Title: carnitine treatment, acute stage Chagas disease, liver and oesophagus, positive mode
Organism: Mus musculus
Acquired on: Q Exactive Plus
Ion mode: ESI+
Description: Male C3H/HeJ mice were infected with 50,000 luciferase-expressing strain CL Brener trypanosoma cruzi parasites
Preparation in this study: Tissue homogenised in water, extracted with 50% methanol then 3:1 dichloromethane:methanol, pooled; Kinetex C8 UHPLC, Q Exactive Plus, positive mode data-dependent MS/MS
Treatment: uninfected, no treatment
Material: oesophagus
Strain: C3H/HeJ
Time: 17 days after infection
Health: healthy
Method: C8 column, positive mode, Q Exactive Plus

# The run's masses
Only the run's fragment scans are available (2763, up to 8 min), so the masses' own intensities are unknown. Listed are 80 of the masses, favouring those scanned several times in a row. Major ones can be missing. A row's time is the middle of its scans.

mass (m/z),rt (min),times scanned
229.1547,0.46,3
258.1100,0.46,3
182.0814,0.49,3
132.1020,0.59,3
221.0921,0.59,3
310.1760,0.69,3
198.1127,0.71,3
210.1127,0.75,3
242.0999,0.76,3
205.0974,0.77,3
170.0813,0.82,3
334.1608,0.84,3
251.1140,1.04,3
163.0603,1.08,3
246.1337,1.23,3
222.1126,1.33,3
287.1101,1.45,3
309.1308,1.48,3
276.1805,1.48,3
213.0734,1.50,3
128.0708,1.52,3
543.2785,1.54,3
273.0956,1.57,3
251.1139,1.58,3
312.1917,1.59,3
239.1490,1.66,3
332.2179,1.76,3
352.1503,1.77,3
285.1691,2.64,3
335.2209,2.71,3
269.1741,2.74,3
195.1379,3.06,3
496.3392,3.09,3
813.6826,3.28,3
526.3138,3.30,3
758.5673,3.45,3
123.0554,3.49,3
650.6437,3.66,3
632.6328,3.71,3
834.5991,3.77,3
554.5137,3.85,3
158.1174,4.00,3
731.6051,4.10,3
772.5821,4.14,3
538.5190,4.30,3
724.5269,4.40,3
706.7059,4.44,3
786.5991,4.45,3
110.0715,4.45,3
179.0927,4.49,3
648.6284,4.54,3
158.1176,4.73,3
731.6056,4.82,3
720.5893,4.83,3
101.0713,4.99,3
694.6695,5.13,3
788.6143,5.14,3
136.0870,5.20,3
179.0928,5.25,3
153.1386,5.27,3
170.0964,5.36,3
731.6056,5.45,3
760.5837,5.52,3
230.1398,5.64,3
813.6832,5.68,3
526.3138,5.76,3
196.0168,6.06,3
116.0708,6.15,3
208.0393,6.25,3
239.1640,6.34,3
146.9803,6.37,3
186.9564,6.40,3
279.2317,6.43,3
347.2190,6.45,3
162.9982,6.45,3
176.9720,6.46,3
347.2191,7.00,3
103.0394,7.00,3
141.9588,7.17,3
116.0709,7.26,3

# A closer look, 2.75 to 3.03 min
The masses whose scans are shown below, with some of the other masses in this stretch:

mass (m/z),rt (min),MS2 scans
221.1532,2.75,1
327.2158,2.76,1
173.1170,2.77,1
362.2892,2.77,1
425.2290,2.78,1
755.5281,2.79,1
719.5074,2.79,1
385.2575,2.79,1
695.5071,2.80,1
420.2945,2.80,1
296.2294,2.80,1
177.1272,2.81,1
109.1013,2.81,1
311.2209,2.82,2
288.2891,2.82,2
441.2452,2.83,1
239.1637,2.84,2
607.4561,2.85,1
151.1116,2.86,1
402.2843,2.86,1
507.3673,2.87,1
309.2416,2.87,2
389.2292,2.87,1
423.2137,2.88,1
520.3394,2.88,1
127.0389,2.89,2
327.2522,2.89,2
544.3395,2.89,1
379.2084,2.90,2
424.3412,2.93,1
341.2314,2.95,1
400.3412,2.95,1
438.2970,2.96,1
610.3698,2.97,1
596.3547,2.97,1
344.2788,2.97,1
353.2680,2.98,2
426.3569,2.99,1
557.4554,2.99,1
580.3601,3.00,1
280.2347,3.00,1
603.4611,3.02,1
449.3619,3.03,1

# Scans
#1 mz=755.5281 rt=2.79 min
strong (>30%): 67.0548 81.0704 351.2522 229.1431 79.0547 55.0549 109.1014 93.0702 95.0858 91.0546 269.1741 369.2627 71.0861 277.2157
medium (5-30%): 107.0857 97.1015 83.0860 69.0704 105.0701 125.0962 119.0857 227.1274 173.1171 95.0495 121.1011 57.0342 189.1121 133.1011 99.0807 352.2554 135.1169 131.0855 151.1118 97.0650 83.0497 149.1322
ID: Best ion formula, uncertain: C42H75O11+. This ion alone may not settle the call. Confidence 0.78.
Annotated peaks: 55.0549 C4H7+; 57.0342 C3H5O+; 67.0548 C5H7+; 69.0704 C5H9+; 71.0861 C5H11+; 79.0547 C6H7+; 81.0704 C6H9+; 83.0497 C5H7O+; 83.0860 C6H11+; 91.0546 C7H7+; 93.0702 C7H9+; 95.0495 C6H7O+; 95.0858 C7H11+; 97.0650 C6H9O+; 97.1015 C7H13+; 99.0807 C6H11O+; 105.0701 C8H9+; 107.0857 C8H11+; 109.1014 C8H13+; 119.0857 C9H11+; 125.0962 C8H13O+; 131.0855 C10H11+; 133.1011 C10H13+; 135.1169 C10H15+; 149.1322 C11H17+; 151.1118 C10H15O+; 173.1171 C9H17O3+; 189.1121 C9H17O4+; 227.1274 C12H19O4+; 229.1431 C12H21O4+; 277.2157 C18H29O2+; 351.2522 C21H35O4+; 369.2627 C21H37O5+

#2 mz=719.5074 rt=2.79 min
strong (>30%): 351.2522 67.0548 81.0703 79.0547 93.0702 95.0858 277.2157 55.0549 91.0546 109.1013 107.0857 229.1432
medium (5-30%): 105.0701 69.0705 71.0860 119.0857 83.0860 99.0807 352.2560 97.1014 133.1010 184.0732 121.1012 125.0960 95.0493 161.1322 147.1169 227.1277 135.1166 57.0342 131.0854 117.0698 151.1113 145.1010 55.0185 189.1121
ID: Best ion formula, uncertain: C42H71O9+. This ion alone may not settle the call. Confidence 0.82.
Annotated peaks: 55.0185 C3H3O+; 55.0549 C4H7+; 57.0342 C3H5O+; 67.0548 C5H7+; 69.0705 C5H9+; 71.0860 C5H11+; 79.0547 C6H7+; 81.0703 C6H9+; 83.0860 C6H11+; 91.0546 C7H7+; 93.0702 C7H9+; 95.0493 C6H7O+; 95.0858 C7H11+; 97.1014 C7H13+; 99.0807 C6H11O+; 105.0701 C8H9+; 107.0857 C8H11+; 109.1013 C8H13+; 117.0698 C9H9+; 119.0857 C9H11+; 125.0960 C8H13O+; 131.0854 C10H11+; 133.1010 C10H13+; 135.1166 C10H15+; 145.1010 C11H13+; 147.1169 C11H15+; 151.1113 C10H15O+; 161.1322 C12H17+; 189.1121 C9H17O4+; 227.1277 C12H19O4+; 229.1432 C12H21O4+; 277.2157 C18H29O2+; 351.2522 C21H35O4+

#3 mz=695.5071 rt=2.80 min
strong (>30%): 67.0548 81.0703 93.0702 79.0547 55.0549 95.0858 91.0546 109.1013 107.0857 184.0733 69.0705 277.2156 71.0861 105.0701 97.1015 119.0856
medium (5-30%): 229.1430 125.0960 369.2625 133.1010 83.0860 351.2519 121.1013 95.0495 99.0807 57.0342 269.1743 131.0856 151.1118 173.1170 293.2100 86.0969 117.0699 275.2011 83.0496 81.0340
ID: Small ions: 133.1010 C10H13+, 131.0856 C10H11+, 119.0856 C9H11+, 117.0699 C9H9+, 109.1013 C8H13+, 107.0857 C8H11+, 105.0701 C8H9+, 99.0807 C6H11O+, 97.1015 C7H13+, 95.0858 C7H11+, 95.0495 C6H7O+, 93.0702 C7H9+, 91.0546 C7H7+, 86.0969 C5H12N+, 83.0860 C6H11+, 83.0496 C5H7O+, 81.0703 C6H9+, 81.0340 C5H5O+, 79.0547 C6H7+, 71.0861 C5H11+, 69.0705 C5H9+, 67.0548 C5H7+, 57.0342 C3H5O+, 55.0549 C4H7+. Possible markers: 91.0546 (benzyl or tropylium). Formula: undetermined. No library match.

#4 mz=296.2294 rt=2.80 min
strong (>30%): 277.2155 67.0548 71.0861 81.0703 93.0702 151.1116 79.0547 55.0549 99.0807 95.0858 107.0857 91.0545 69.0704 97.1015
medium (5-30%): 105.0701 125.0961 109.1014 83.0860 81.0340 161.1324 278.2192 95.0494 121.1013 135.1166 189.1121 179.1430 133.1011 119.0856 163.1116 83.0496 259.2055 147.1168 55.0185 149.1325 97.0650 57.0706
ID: Composition C18H31O3+; not identified further. What was isolated is the M+1 isotope of that ion. Confidence 0.91.

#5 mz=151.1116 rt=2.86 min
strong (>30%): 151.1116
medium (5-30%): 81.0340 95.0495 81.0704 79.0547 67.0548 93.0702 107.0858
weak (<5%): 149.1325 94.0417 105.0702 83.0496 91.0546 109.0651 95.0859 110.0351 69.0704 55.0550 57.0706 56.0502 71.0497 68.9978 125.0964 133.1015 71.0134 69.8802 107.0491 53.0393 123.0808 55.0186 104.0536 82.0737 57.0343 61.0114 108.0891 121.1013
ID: [M+H-H2O]+ of C10H16O2; a weak lead is (5-pentylfuran-2-yl)methanol, CCCCCc1ccc(CO)o1 or something close to it. Confidence 0.50.
Annotated peaks: 53.0393 C4H5+ loss of C6H10O; 55.0186 C3H3O+ loss of C7H12; 55.0550 C4H7+ loss of C6H8O; 57.0343 C3H5O+ loss of C7H10; 57.0706 C4H9+ loss of C6H6O; 67.0548 C5H7+ loss of C5H8O; 69.0704 C5H9+ loss of C5H6O; 71.0497 C4H7O+ loss of C6H8; 79.0547 C6H7+ loss of C4H8O; 81.0340 C5H5O+ loss of C5H10; 81.0704 C6H9+ loss of C4H6O; 83.0496 C5H7O+ loss of C5H8; 91.0546 C7H7+ loss of C3H8O; 93.0702 C7H9+ loss of C3H6O; 94.0417 C6H6O+•; 95.0495 C6H7O+ loss of C4H8; 95.0859 C7H11+ loss of C3H4O; 105.0702 C8H9+ loss of C2H6O; 107.0491 C7H7O+ loss of C3H8; 107.0858 C8H11+ loss of C2H4O; 109.0651 C7H9O+ loss of C3H6; 123.0808 C8H11O+ loss of C2H4; 125.0964 C8H13O+ loss of C2H2; 133.1015 C10H13+ loss of H2O; 151.1116 precursor
Candidates for C10H16O2 [M+H-H2O]+, with the chance of each: 36% (5-pentylfuran-2-yl)methanol, CCCCCc1ccc(CO)o1; 64% none of these

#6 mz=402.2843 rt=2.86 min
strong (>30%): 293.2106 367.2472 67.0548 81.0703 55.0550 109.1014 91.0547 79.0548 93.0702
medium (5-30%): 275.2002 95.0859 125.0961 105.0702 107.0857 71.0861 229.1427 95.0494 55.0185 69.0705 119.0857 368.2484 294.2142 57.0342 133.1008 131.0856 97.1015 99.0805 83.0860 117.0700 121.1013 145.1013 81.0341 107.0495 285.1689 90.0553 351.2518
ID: Tentatively the lipid MG 18:3;O2 (C21H36O6, [M+NH4]+). Confidence 0.50.
Annotated peaks: 55.0185 C3H3O+; 55.0550 C4H7+; 57.0342 C3H5O+; 67.0548 C5H7+; 69.0705 C5H9+; 71.0861 C5H11+; 79.0548 C6H7+; 81.0341 C5H5O+; 81.0703 C6H9+; 83.0860 C6H11+; 91.0547 C7H7+; 93.0702 C7H9+; 95.0494 C6H7O+; 95.0859 C7H11+; 97.1015 C7H13+; 99.0805 C6H11O+; 105.0702 C8H9+; 107.0495 C7H7O+; 107.0857 C8H11+; 109.1014 C8H13+; 117.0700 C9H9+; 119.0857 C9H11+; 125.0961 C8H13O+; 131.0856 C10H11+; 133.1008 C10H13+; 145.1013 C11H13+; 275.2002 C18H27O2+; 293.2106 C18H29O3+; 367.2472 C21H35O5+ loss of H2O + NH3

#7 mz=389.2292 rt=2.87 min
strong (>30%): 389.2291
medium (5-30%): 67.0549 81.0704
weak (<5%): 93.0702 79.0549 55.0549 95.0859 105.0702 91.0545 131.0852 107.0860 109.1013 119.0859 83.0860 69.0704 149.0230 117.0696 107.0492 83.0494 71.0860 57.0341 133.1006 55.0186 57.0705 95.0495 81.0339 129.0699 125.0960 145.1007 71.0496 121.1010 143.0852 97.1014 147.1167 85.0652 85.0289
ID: C21H34NaO5+; most likely C21H34O5 as [M+Na]+. No structure assigned. Confidence 0.96.
Annotated peaks: 55.0186 C3H3O+; 55.0549 C4H7+; 57.0341 C3H5O+; 57.0705 C4H9+; 67.0549 C5H7+; 69.0704 C5H9+; 71.0496 C4H7O+; 71.0860 C5H11+; 79.0549 C6H7+; 81.0339 C5H5O+; 81.0704 C6H9+; 83.0494 C5H7O+; 83.0860 C6H11+; 85.0289 C4H5O2+; 85.0652 C5H9O+; 91.0545 C7H7+; 93.0702 C7H9+; 95.0495 C6H7O+; 95.0859 C7H11+; 97.1014 C7H13+; 105.0702 C8H9+; 107.0492 C7H7O+; 107.0860 C8H11+; 109.1013 C8H13+; 117.0696 C9H9+; 119.0859 C9H11+; 125.0960 C8H13O+; 129.0699 C10H9+; 131.0852 C10H11+; 133.1006 C10H13+; 143.0852 C11H11+; 145.1007 C11H13+; 147.1167 C11H15+; 149.0230 C8H5O3+; 389.2291 precursor

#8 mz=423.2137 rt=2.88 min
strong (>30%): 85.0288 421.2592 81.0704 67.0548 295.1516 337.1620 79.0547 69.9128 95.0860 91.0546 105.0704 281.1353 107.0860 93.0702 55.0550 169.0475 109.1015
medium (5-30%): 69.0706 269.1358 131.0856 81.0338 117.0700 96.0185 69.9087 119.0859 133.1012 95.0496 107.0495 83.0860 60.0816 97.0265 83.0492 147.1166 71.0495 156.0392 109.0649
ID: Elutes with scan 6, and the two masses fit one molecule, C21H36O6, as [M+NH4]+ there and [M+K]+ here. Without that clue: Small ions: 147.1166 C11H15+, 133.1012 C10H13+, 131.0856 C10H11+, 119.0859 C9H11+, 117.0700 C9H9+, 109.1015 C8H13+, 109.0649 C7H9O+, 107.0860 C8H11+, 107.0495 C7H7O+, 105.0704 C8H9+, 95.0860 C7H11+, 95.0496 C6H7O+, 93.0702 C7H9+, 91.0546 C7H7+, 85.0288 C4H5O2+, 83.0860 C6H11+, 83.0492 C5H7O+, 81.0704 C6H9+, 81.0338 C5H5O+, 79.0547 C6H7+, 71.0495 C4H7O+, 69.0706 C5H9+, 67.0548 C5H7+, 60.0816 C3H10N+, 55.0550 C4H7+. Possible markers: 91.0546 (benzyl or tropylium), 85.0288 (the acylcarnitine marker). Formula: undetermined. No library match.

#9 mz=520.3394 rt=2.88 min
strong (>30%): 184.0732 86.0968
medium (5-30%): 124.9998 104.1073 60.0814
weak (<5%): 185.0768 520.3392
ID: [M+H]+ of LPC 18:2, C26H50NO7P (rule-based lipid annotation).
Annotated peaks: 60.0814 C3H10N+; 86.0968 C5H12N+; 104.1073 C5H14NO+; 124.9998 C2H6O4P+; 184.0732 C5H15NO4P+; 520.3392 precursor

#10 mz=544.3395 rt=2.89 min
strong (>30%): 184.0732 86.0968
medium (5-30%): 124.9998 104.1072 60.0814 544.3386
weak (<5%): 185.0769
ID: Level 3: LPC 20:4 | C28H50NO7P | [M+H]+.
Annotated peaks: 60.0814 C3H10N+; 86.0968 C5H12N+; 104.1072 C5H14NO+; 124.9998 C2H6O4P+; 184.0732 C5H15NO4P+; 544.3386 precursor

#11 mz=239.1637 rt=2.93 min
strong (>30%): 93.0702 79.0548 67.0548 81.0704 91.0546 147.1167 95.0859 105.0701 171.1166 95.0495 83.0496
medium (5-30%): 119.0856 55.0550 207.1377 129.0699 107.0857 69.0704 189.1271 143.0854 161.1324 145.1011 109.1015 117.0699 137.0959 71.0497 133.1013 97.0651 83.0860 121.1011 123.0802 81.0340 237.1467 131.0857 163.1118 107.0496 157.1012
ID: Composition C14H23O3+; not identified further. Confidence 1.00.
Annotated peaks: 55.0550 C4H7+ loss of C10H16O3; 67.0548 C5H7+ loss of C9H16O3; 69.0704 C5H9+ loss of C9H14O3; 71.0497 C4H7O+ loss of C10H16O2; 79.0548 C6H7+ loss of C8H16O3; 81.0340 C5H5O+ loss of C9H18O2; 81.0704 C6H9+ loss of C8H14O3; 83.0496 C5H7O+ loss of C9H16O2; 83.0860 C6H11+ loss of C8H12O3; 91.0546 C7H7+ loss of C7H16O3; 93.0702 C7H9+ loss of C7H14O3; 95.0495 C6H7O+ loss of C8H16O2; 95.0859 C7H11+ loss of C7H12O3; 97.0651 C6H9O+ loss of C8H14O2; 105.0701 C8H9+ loss of C6H14O3; 107.0496 C7H7O+ loss of C7H16O2; 107.0857 C8H11+ loss of C6H12O3; 109.1015 C8H13+ loss of C6H10O3; 117.0699 C9H9+; 119.0856 C9H11+ loss of C5H12O3; 123.0802 C8H11O+ loss of C6H12O2; 129.0699 C10H9+; 131.0857 C10H11+; 133.1013 C10H13+ loss of C4H10O3; 137.0959 C9H13O+ loss of C5H10O2; 143.0854 C11H11+; 145.1011 C11H13+; 147.1167 C11H15+ loss of C3H8O3; 157.1012 C12H13+; 161.1324 C12H17+ loss of C2H6O3; 163.1118 C11H15O+ loss of C3H8O2; 171.1166 C13H15+; 189.1271 C13H17O+; 207.1377 C13H19O2+ loss of CH4O

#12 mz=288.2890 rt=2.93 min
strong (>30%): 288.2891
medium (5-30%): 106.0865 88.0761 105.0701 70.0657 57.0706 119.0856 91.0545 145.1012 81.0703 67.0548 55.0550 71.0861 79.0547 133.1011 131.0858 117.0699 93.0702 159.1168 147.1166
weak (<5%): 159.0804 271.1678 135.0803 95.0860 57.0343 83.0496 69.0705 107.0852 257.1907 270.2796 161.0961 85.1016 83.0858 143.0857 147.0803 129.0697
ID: Composition C17H38NO2+; not identified further. Confidence 1.00.
Annotated peaks: 55.0550 C4H7+; 57.0343 C3H5O+; 57.0706 C4H9+; 67.0548 C5H7+; 69.0705 C5H9+; 71.0861 C5H11+; 79.0547 C6H7+; 81.0703 C6H9+; 83.0496 C5H7O+; 83.0858 C6H11+; 85.1016 C6H13+; 93.0702 C7H9+; 95.0860 C7H11+; 107.0852 C8H11+; 270.2796 C17H36NO+ loss of H2O; 288.2891 precursor

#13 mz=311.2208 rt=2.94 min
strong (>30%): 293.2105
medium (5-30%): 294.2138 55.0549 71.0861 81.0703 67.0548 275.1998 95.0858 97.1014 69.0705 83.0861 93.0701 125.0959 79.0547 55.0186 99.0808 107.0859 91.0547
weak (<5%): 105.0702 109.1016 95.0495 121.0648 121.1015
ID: Composition C18H31O4+; not identified further. Confidence 1.00.
Annotated peaks: 55.0186 C3H3O+; 55.0549 C4H7+; 67.0548 C5H7+; 69.0705 C5H9+; 71.0861 C5H11+; 79.0547 C6H7+; 81.0703 C6H9+; 83.0861 C6H11+; 91.0547 C7H7+; 93.0701 C7H9+; 95.0495 C6H7O+; 95.0858 C7H11+; 97.1014 C7H13+; 99.0808 C6H11O+; 105.0702 C8H9+; 107.0859 C8H11+; 109.1016 C8H13+; 125.0959 C8H13O+ loss of C10H18O3; 293.2105 C18H29O3+ loss of H2O

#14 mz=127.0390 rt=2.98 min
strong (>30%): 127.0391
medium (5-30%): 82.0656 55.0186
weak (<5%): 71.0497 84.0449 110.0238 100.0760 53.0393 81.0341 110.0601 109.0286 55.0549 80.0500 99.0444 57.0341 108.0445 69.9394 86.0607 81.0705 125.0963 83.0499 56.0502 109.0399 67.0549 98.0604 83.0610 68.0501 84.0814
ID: Best ion formula, uncertain: C6H7O3+.

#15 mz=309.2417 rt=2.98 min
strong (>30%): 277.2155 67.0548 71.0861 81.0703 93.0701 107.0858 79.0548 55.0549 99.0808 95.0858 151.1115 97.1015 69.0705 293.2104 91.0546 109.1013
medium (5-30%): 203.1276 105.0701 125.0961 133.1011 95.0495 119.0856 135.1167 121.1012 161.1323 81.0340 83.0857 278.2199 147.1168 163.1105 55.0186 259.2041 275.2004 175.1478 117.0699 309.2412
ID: Composition C19H33O3+; not identified further. Confidence 1.00. Class: Fatty Acyls.
Annotated peaks: 55.0186 C3H3O+; 55.0549 C4H7+; 67.0548 C5H7+; 69.0705 C5H9+; 71.0861 C5H11+; 79.0548 C6H7+; 81.0340 C5H5O+; 81.0703 C6H9+; 83.0857 C6H11+; 91.0546 C7H7+; 93.0701 C7H9+; 95.0495 C6H7O+; 95.0858 C7H11+; 97.1015 C7H13+; 99.0808 C6H11O+; 105.0701 C8H9+; 107.0858 C8H11+; 109.1013 C8H13+; 117.0699 C9H9+; 119.0856 C9H11+ loss of C10H22O3; 125.0961 C8H13O+ loss of C11H20O2; 133.1011 C10H13+ loss of C9H20O3; 135.1167 C10H15+ loss of C9H18O3; 147.1168 C11H15+ loss of C8H18O3; 151.1115 C10H15O+ loss of C9H18O2; 161.1323 C12H17+ loss of C7H16O3; 175.1478 C13H19+ loss of C6H14O3; 275.2004 C18H27O2+; 309.2412 precursor

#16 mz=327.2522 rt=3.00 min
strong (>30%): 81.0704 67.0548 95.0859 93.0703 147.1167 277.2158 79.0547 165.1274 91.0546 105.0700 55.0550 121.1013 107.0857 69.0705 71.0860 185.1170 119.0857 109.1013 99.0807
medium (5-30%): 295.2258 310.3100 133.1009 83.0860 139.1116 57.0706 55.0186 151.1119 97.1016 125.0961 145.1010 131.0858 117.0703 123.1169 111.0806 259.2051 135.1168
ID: C19H35O4+; most likely C19H34O4 as [M+H]+. No structure assigned. Confidence 0.80. Class: Fatty Acyls.
Annotated peaks: 55.0186 C3H3O+; 55.0550 C4H7+; 57.0706 C4H9+; 67.0548 C5H7+; 69.0705 C5H9+; 71.0860 C5H11+; 79.0547 C6H7+; 81.0704 C6H9+; 83.0860 C6H11+; 91.0546 C7H7+; 93.0703 C7H9+; 95.0859 C7H11+; 97.1016 C7H13+; 99.0807 C6H11O+; 105.0700 C8H9+; 107.0857 C8H11+; 109.1013 C8H13+; 111.0806 C7H11O+; 117.0703 C9H9+; 119.0857 C9H11+; 123.1169 C9H15+; 125.0961 C8H13O+; 131.0858 C10H11+; 133.1009 C10H13+; 135.1168 C10H15+ loss of C9H20O4; 139.1116 C9H15O+ loss of C10H20O3; 145.1010 C11H13+; 147.1167 C11H15+; 151.1119 C10H15O+ loss of C9H20O3; 165.1274 C11H17O+ loss of C8H18O3; 185.1170 C10H17O3+ loss of C9H18O; 259.2051 C18H27O+; 277.2158 C18H29O2+

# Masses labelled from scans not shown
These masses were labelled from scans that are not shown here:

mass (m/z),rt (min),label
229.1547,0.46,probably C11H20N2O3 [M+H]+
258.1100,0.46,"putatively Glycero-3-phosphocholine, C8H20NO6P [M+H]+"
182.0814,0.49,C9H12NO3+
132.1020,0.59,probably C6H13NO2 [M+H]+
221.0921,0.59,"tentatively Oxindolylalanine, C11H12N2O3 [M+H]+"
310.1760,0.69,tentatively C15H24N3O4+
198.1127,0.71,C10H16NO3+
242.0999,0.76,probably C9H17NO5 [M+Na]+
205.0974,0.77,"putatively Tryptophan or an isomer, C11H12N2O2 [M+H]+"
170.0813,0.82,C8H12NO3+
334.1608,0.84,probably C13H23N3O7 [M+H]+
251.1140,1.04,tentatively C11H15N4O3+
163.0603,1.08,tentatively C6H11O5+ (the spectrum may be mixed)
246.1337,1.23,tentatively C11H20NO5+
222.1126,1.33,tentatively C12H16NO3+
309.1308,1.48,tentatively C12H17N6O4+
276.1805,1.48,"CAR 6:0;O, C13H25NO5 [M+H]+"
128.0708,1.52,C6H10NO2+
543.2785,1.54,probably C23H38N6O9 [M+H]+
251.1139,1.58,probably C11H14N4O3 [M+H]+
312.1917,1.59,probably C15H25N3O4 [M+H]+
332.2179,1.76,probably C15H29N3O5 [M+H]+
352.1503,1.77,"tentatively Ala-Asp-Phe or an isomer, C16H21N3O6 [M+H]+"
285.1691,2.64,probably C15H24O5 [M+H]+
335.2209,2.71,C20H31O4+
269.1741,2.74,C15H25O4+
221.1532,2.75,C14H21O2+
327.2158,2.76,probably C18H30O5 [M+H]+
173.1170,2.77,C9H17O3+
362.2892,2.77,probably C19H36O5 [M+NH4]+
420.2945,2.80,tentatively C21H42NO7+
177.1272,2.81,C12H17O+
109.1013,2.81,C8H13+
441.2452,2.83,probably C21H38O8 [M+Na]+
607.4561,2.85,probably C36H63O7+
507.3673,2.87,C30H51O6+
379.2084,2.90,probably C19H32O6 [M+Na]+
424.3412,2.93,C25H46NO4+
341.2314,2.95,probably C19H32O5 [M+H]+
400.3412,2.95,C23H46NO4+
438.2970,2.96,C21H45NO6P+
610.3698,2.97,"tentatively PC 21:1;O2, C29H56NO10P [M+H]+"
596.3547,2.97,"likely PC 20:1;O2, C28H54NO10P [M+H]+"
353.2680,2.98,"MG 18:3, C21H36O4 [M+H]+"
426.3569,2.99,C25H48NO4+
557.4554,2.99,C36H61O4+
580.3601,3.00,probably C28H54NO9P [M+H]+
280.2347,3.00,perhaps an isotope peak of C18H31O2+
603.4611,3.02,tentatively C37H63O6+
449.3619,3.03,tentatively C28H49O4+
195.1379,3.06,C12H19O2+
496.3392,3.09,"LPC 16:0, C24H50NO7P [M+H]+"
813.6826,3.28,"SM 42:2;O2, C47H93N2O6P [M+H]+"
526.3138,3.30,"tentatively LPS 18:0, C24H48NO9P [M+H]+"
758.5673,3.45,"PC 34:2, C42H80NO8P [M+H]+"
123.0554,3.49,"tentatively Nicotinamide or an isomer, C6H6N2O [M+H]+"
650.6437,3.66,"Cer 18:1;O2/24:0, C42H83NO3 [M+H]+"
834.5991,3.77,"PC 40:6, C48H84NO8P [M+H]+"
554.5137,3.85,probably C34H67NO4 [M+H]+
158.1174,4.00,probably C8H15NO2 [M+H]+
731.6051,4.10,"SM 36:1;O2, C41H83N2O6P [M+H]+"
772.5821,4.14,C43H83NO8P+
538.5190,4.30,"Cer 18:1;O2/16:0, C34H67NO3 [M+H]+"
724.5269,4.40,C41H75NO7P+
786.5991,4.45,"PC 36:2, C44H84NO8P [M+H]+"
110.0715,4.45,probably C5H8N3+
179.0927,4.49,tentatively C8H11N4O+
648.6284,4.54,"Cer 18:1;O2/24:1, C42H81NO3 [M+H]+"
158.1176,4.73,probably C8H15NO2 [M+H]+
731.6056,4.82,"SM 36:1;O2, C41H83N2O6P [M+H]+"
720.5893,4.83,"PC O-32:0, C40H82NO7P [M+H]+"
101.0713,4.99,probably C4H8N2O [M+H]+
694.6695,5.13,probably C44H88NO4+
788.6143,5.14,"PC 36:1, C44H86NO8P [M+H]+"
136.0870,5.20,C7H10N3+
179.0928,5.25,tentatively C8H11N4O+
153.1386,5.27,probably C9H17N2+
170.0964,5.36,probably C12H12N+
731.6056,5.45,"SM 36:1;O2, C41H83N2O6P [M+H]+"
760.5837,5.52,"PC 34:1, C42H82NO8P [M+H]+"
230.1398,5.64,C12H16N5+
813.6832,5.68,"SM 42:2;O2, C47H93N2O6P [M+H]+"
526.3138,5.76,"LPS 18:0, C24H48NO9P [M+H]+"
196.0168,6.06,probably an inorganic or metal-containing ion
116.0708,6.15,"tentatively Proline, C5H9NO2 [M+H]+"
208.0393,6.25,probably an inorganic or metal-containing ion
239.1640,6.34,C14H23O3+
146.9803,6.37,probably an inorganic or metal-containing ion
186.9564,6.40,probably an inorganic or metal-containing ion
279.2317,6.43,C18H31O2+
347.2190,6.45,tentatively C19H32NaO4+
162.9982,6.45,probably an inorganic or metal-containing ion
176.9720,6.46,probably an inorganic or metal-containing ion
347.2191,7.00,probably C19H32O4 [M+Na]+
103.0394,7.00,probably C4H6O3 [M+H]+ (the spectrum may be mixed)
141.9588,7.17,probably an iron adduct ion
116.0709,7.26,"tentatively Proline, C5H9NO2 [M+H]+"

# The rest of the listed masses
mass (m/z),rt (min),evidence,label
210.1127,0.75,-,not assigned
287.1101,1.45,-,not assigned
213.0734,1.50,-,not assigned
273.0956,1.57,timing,probably [M+Na]+ of the molecule that gives 251.1139 (C11H14N4O3)
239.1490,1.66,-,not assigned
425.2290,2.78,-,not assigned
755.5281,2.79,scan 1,tentatively C42H75O11+
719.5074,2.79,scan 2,tentatively C42H71O9+
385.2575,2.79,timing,probably [M+H]+ of the molecule that gives 402.2843 (tentatively MG 18:3;O2)
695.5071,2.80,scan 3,not assigned
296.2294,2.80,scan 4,perhaps an isotope peak of C18H31O3+
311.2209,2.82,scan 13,C18H31O4+
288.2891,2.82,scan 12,C17H38NO2+
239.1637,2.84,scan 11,C14H23O3+
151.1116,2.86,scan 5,"tentatively (5-pentylfuran-2-yl)methanol or an isomer, C10H16O2 [M+H-H2O]+"
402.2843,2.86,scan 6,"tentatively MG 18:3;O2, C21H36O6 [M+NH4]+"
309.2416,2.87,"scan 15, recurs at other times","C19H33O3+ (perhaps background, or a peak's tail)"
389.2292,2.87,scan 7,probably C21H34O5 [M+Na]+
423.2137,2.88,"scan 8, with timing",probably [M+K]+ of the molecule that gives 402.2843 (tentatively MG 18:3;O2)
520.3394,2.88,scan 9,"LPC 18:2, C26H50NO7P [M+H]+"
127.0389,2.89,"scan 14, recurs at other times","tentatively C6H7O3+ (perhaps background, or a peak's tail)"
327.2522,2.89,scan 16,probably C19H34O4 [M+H]+
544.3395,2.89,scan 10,"LPC 20:4, C28H50NO7P [M+H]+"
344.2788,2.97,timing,probably [M+NH4]+ of the molecule that gives 327.2522 (C19H34O4)
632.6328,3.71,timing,probably [M+H-H2O]+ of the molecule that gives 650.6437 (Cer 18:1;O2/24:0)
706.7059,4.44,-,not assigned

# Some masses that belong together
- At 1.58 min, 2 masses probably come from one molecule, C11H14N4O3: 251.1139 [M+H]+ and 273.0956 [M+Na]+.
- At 2.86 min, 3 masses probably come from one molecule, tentatively MG 18:3;O2 (C21H36O6): 402.2843 [M+NH4]+, 385.2575 [M+H]+ and 423.2137 [M+K]+.
- At 2.89 min, 2 masses probably come from one molecule, C19H34O4: 327.2522 [M+H]+ and 344.2788 [M+NH4]+.
- At 3.66 min, 2 masses probably come from one molecule, Cer 18:1;O2/24:0 (C42H83NO3): 650.6437 [M+H]+ and 632.6328 [M+H-H2O]+.